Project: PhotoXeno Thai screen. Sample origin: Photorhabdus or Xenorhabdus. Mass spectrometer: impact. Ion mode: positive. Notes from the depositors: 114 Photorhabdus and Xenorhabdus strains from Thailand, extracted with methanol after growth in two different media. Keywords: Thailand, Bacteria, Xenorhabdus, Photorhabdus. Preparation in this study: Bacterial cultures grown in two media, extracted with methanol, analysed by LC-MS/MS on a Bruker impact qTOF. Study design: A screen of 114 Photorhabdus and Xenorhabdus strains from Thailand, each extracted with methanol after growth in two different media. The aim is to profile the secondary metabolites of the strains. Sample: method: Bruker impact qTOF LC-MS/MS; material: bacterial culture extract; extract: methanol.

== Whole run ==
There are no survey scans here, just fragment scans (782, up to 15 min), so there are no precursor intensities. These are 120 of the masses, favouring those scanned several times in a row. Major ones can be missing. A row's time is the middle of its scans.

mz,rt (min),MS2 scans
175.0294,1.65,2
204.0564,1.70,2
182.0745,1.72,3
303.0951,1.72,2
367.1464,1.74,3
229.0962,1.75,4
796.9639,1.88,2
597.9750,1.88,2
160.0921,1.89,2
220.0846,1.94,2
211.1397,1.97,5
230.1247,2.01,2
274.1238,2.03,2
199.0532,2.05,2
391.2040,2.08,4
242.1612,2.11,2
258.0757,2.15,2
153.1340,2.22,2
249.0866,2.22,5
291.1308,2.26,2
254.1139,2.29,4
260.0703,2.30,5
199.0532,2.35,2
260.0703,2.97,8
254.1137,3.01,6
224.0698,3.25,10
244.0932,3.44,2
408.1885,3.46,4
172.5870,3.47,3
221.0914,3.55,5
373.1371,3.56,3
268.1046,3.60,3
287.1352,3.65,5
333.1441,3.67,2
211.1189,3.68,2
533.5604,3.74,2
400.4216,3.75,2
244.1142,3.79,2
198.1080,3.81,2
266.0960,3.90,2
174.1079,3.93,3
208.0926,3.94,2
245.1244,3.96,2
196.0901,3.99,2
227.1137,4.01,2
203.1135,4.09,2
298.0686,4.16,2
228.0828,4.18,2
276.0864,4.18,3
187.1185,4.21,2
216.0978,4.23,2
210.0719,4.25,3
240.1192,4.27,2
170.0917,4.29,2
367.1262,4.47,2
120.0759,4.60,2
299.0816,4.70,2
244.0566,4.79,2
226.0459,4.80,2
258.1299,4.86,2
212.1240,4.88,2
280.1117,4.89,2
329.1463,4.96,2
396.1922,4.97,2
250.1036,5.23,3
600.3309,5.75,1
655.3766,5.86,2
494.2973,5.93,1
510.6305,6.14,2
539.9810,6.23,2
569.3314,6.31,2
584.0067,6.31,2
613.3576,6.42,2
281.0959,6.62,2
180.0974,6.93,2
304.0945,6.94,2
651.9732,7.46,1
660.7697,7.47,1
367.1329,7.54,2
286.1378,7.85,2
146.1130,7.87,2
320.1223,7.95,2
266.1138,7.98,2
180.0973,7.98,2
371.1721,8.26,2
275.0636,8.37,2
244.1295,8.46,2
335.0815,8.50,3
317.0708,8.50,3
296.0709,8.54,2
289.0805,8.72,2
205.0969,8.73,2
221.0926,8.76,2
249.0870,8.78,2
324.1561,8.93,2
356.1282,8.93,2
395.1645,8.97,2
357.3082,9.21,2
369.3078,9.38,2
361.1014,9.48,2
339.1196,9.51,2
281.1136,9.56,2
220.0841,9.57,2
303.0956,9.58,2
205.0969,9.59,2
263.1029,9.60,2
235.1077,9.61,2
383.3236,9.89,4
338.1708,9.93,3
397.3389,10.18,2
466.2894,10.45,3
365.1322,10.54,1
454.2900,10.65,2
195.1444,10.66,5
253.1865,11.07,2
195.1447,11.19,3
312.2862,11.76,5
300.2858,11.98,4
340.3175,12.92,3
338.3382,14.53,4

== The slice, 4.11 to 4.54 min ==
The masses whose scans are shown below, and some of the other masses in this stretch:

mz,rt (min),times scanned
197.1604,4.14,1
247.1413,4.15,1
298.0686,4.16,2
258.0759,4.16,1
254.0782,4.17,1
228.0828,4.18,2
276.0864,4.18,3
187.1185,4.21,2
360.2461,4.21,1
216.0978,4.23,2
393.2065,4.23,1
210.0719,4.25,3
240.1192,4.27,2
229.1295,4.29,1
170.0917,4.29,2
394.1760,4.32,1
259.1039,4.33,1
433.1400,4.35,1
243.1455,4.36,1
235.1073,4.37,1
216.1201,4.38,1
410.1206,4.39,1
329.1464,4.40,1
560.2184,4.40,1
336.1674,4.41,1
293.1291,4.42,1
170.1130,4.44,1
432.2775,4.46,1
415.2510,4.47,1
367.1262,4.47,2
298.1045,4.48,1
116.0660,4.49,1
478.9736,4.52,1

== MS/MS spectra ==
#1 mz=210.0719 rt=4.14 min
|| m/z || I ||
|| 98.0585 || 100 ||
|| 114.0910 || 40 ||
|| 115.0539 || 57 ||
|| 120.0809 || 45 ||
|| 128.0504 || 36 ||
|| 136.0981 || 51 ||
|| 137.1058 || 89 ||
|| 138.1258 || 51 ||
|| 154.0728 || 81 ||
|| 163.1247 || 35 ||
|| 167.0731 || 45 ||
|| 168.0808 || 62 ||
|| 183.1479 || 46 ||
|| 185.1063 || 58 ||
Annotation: Unknown.

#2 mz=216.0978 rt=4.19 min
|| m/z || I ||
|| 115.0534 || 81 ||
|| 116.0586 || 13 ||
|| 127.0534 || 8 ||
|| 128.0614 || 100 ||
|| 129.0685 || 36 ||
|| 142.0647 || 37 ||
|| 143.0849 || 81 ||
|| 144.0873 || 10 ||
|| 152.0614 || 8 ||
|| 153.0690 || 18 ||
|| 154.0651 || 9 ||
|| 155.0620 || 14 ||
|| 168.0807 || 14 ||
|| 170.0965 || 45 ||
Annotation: Peaks explained: 143.0849 C11H11+, 115.0534 C9H7+. Ion C13H14NO2+, likely [M+H]+ of C13H13NO2; structure open. Confidence 0.78.

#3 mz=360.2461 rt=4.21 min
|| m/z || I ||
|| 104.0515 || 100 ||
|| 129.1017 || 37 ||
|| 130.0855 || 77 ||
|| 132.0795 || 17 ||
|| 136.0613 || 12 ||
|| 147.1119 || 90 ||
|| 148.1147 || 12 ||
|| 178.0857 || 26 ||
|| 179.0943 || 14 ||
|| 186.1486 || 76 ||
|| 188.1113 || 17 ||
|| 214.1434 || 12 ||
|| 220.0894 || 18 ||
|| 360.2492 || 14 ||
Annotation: Unknown.

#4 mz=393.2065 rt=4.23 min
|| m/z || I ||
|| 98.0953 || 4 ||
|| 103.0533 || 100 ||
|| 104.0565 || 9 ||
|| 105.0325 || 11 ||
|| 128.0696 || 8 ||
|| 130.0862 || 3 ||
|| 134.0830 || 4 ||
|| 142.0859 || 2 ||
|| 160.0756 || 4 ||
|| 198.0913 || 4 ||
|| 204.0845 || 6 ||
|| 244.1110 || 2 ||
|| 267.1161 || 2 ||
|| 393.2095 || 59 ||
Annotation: No annotation.

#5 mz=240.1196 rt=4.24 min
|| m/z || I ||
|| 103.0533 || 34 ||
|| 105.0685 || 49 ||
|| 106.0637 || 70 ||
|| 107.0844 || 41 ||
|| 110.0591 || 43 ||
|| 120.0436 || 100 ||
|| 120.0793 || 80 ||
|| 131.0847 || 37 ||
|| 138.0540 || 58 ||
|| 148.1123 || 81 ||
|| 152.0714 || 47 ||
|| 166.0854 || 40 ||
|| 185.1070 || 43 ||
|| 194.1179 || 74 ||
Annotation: Ion C12H18NO4+, likely [M+H]+ of C12H17NO4; structure open. This scan alone may not settle the call. Confidence 0.81.
Candidates for C12H17NO4 [M+H]+, with the chance of each:
CC1=C(C(=O)O)C(C(C)C)C(C(=O)O)=C(C)N1: 0.13
CCCC1C(C(=O)O)=C(C)NC(C)=C1C(=O)O: 0.08
other: 0.79

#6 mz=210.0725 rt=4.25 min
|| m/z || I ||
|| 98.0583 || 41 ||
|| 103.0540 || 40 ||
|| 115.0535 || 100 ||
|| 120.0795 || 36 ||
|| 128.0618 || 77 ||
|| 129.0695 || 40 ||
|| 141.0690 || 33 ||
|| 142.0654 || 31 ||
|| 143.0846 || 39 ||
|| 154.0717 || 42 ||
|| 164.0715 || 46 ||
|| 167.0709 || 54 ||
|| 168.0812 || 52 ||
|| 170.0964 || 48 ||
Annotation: Ranked ion formulas (unconfirmed): C10H12NO4+, score 0.14.

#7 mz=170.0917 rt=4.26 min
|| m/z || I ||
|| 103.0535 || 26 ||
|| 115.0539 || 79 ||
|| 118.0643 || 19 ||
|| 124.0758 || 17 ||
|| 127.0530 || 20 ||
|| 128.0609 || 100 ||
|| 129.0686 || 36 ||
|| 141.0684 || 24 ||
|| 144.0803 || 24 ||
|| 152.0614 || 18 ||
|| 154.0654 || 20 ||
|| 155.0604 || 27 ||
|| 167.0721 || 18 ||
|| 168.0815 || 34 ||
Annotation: Tentative composition C7H12N3O2+. Some main peaks are unassigned, so the spectrum may be mixed.

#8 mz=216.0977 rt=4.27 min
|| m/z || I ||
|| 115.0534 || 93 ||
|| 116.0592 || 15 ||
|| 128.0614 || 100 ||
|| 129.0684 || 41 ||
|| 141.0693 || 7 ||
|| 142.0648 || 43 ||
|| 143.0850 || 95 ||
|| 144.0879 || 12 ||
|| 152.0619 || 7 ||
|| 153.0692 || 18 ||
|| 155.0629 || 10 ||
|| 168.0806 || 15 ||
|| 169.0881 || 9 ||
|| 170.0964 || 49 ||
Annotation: Fragments: 170.0964 C12H12N+, 143.0850 C11H11+, 142.0648 C10H8N+, 115.0534 C9H7+. Ion C13H14NO2+, likely [M+H]+ of C13H13NO2; structure open. Confidence 0.78.

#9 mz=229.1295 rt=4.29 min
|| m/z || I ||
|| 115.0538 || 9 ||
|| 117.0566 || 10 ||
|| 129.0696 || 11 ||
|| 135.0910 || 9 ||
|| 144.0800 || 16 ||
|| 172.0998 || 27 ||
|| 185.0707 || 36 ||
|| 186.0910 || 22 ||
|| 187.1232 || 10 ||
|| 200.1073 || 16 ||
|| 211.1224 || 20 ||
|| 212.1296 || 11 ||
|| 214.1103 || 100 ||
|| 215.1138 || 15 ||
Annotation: Ranked ion formulas (unconfirmed): C14H17N2O+, score 0.83. Assuming C14H17N2O+: assigned product ions: 186.0910 C12H12NO+, 185.0707 C11H9N2O+.

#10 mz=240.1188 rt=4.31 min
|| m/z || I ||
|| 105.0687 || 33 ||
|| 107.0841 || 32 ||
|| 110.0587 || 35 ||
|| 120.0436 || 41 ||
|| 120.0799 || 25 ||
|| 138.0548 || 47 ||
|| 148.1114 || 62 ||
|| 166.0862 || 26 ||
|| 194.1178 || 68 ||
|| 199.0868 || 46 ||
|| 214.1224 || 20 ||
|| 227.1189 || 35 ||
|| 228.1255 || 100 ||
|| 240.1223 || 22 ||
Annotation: No confident match or formula.

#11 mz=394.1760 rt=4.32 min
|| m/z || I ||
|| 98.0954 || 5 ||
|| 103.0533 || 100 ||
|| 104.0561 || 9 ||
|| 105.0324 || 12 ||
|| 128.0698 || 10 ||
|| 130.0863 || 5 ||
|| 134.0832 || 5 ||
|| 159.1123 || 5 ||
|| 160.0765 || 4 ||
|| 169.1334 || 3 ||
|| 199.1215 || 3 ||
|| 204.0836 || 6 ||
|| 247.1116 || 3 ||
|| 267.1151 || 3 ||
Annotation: Ranked ion formulas (unconfirmed): C19H28N3O4S+, score 0.13. By mass alone: 98.0954 C6H12N+.

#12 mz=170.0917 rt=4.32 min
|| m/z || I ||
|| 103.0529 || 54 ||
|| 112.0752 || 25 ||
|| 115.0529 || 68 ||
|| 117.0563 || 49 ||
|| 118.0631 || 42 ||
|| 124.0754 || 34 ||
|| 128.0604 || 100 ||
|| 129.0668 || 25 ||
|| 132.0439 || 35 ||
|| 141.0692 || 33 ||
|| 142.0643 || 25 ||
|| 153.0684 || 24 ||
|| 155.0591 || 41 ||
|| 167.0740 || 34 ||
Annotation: Tentative composition C7H12N3O2+. This scan alone may not settle the call. Some main peaks are unassigned, so the spectrum may be mixed.

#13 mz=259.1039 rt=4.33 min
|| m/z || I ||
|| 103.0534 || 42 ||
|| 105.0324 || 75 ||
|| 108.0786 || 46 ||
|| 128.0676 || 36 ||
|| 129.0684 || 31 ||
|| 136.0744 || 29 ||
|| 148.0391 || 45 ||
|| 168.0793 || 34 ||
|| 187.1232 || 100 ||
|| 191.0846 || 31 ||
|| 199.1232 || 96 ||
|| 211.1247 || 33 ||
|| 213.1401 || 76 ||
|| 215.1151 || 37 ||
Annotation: Losses from the precursor: CO2 to 215.1151.

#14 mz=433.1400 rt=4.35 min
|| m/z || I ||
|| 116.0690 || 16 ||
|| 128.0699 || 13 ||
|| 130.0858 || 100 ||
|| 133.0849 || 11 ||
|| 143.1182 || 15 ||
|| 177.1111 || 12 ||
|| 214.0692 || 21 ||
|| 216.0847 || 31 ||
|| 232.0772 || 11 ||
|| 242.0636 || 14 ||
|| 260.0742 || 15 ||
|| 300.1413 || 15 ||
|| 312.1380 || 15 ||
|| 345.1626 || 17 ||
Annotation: Ranked ion formulas (unconfirmed): C15H26N2NaO11+, score 0.14; C21H25N2O6S+, score 0.08. By mass alone: 116.0690 C5H10NO2+.

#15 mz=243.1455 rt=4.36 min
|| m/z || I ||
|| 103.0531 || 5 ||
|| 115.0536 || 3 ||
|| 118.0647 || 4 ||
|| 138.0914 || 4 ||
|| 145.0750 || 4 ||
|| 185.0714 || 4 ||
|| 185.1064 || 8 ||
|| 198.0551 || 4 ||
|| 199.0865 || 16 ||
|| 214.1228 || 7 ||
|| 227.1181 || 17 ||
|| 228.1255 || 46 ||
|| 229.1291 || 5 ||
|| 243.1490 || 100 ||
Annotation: Fragment formulas: 227.1181 C14H15N2O+, 199.0865 C12H11N2O+. Ion C15H19N2O+, likely [M+H]+ of C15H18N2O; structure open. Confidence 0.73.

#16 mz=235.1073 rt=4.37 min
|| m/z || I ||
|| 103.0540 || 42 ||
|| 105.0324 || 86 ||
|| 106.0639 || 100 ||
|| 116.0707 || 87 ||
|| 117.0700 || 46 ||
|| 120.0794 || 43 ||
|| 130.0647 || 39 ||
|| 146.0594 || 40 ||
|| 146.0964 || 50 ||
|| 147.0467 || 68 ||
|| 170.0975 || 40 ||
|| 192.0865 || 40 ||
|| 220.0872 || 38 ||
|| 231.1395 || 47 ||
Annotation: Ranked ion formulas (unconfirmed): C12H15N2O3+, score 0.22. Losses from the precursor: C5H7NO3 to 106.0639. By mass alone: 116.0707 C5H10NO2+.

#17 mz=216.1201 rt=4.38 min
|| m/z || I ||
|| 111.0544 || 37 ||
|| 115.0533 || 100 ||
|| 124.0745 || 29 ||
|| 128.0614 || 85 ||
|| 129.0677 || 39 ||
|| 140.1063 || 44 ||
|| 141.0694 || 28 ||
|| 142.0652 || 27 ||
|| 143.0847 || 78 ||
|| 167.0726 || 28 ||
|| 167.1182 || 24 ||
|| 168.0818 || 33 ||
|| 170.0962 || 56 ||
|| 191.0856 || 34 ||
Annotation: Tentative composition C13H15N2O+. What was isolated is the M+1 isotope of that ion. Confidence 0.64.

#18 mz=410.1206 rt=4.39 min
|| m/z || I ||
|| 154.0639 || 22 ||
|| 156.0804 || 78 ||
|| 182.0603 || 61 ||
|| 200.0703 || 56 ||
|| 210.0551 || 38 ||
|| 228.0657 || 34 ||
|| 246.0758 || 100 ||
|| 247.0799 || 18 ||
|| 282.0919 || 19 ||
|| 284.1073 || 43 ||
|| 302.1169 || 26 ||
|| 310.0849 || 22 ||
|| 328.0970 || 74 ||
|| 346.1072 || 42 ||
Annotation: Ranked ion formulas (unconfirmed): C22H20NO7+, score 0.31. Losses from the precursor: CH2O2 + H2O to 346.1072.

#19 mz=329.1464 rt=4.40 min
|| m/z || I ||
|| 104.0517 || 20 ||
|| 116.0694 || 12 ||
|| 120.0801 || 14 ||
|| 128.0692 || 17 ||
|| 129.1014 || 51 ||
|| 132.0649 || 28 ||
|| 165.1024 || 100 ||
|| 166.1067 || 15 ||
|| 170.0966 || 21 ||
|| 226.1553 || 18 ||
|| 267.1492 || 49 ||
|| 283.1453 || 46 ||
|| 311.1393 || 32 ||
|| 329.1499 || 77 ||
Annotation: Fragments: 283.1453 C17H19N2O2+, 267.1492 C17H19N2O+, 165.1024 C9H13N2O+, 129.1014 C6H13N2O+. Tentative composition C18H21N2O4+. Confidence 0.57.

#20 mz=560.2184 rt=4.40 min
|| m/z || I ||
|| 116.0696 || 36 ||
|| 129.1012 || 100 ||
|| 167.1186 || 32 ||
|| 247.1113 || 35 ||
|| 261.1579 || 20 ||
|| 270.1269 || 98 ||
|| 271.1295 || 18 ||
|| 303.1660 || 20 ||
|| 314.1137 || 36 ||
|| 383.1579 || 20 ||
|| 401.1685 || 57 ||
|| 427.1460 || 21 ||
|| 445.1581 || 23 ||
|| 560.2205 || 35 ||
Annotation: By mass alone: 167.1186 C9H15N2O+, 116.0696 C5H10NO2+.

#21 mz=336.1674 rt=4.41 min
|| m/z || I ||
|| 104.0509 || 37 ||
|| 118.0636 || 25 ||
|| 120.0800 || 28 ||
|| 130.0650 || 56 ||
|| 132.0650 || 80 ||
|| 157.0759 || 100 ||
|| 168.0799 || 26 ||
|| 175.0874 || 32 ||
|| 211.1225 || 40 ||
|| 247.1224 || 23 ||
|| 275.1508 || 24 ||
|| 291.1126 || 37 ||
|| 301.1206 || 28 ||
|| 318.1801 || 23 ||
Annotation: Losses from the precursor: C2H7N to 291.1126.

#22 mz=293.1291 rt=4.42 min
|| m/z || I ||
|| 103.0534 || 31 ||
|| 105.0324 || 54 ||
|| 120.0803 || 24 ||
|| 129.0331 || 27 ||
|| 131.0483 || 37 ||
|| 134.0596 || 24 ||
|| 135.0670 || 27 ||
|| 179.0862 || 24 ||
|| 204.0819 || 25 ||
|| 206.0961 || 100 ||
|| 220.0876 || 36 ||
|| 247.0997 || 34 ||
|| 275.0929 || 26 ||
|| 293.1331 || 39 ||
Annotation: Ranked ion formulas (unconfirmed): C15H21N2O2S+, score 0.23; C18H17N2O2+, score 0.08.

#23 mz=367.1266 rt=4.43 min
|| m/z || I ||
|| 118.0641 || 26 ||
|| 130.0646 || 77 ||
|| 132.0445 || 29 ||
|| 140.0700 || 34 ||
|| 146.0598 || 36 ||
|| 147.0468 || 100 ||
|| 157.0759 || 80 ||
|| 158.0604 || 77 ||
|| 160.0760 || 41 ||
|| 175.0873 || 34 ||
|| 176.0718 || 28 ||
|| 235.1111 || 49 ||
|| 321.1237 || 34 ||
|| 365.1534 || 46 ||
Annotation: Ranked ion formulas (unconfirmed): C12H23N4O7S+, score 0.14. Losses from the precursor: CH2O2 to 321.1237.

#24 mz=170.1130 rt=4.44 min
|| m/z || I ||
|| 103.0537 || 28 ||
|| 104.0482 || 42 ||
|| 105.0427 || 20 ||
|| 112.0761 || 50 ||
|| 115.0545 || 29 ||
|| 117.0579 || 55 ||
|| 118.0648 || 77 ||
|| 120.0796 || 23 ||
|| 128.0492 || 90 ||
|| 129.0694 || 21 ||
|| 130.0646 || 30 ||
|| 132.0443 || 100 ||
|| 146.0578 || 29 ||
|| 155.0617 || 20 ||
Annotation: No annotation.

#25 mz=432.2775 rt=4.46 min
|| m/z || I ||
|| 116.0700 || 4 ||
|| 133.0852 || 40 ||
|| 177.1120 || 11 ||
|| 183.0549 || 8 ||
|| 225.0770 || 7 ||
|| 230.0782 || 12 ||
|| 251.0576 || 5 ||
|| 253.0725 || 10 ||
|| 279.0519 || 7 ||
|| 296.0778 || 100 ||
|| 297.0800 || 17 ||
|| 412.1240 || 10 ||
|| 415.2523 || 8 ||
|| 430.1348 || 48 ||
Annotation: Fragment formulas: 415.2523 C18H39O10+, 177.1120 C8H17O4+, 133.0852 C6H13O3+. Tentative composition C18H42NO10+. Some main peaks are unassigned, so the spectrum may be mixed.

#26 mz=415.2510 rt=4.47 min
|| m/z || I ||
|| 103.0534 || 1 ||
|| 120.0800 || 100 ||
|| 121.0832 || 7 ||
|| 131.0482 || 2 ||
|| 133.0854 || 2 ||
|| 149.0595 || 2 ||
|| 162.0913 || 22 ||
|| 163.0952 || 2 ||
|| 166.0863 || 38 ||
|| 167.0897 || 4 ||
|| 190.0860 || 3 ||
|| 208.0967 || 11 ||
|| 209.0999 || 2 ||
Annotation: Ranked ion formulas (unconfirmed): C19H35N4O6+, score 0.09.

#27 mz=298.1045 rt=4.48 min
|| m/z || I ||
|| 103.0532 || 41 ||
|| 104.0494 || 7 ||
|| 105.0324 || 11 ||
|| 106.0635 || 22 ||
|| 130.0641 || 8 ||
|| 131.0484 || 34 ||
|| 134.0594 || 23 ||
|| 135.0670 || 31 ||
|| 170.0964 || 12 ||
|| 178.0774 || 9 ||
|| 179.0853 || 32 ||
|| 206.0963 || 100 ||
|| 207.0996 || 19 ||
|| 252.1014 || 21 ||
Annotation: Ranked ion formulas (unconfirmed): C17H16NO4+, score 0.89. If right, neutral C17H15NO4, [M+H]+. Assuming C17H16NO4+: fragment formulas: 206.0963 C15H12N+, 179.0853 C14H11+, 134.0594 C8H8NO+, 131.0484 C9H7O+, 106.0635 C7H8N+, 103.0532 C8H7+. Losses from the precursor: CH2O2 to 252.1014.

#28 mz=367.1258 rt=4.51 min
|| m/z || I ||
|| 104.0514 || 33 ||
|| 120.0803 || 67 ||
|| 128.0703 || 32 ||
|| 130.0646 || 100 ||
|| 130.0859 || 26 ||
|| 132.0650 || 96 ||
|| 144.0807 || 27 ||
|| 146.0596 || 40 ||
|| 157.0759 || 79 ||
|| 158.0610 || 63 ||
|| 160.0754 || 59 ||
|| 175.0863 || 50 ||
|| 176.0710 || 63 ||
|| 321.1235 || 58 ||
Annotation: Ranked ion formulas (unconfirmed): C20H19N2O5+, score 0.81. If right, neutral C20H18N2O5, [M+H]+. Assuming C20H19N2O5+: fragments: 157.0759 C10H9N2+, 132.0650 C5H10NO3+, 130.0646 C9H8N+. Losses from the precursor: CH2O2 to 321.1235.

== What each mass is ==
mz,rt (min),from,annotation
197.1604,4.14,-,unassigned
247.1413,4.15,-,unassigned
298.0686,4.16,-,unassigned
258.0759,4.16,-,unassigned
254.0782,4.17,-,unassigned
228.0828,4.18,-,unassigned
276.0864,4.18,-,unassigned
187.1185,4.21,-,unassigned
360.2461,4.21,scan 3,unassigned
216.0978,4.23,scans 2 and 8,probably C13H13NO2 [M+H]+
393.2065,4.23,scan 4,unassigned
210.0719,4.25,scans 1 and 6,unassigned
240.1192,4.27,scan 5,probably C12H17NO4 [M+H]+
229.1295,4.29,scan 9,unassigned
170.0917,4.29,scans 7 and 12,tentatively C7H12N3O2+ (the spectrum may be mixed)
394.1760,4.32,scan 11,unassigned
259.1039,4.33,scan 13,unassigned
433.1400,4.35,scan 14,unassigned
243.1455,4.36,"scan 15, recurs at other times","probably C15H18N2O [M+H]+ (perhaps background, or a peak's tail)"
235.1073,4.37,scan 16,unassigned
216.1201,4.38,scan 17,perhaps an isotope peak of C13H15N2O+
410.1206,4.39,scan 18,unassigned
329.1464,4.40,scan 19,tentatively C18H21N2O4+
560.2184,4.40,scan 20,unassigned
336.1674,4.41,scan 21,unassigned
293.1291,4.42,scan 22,unassigned
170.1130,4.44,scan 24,unassigned
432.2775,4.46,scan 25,"tentatively C18H42NO10+ (the spectrum may be mixed), in a PEG-type series, so probably a contaminant"
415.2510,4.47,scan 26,unassigned
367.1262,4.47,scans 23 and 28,unassigned
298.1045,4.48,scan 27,unassigned
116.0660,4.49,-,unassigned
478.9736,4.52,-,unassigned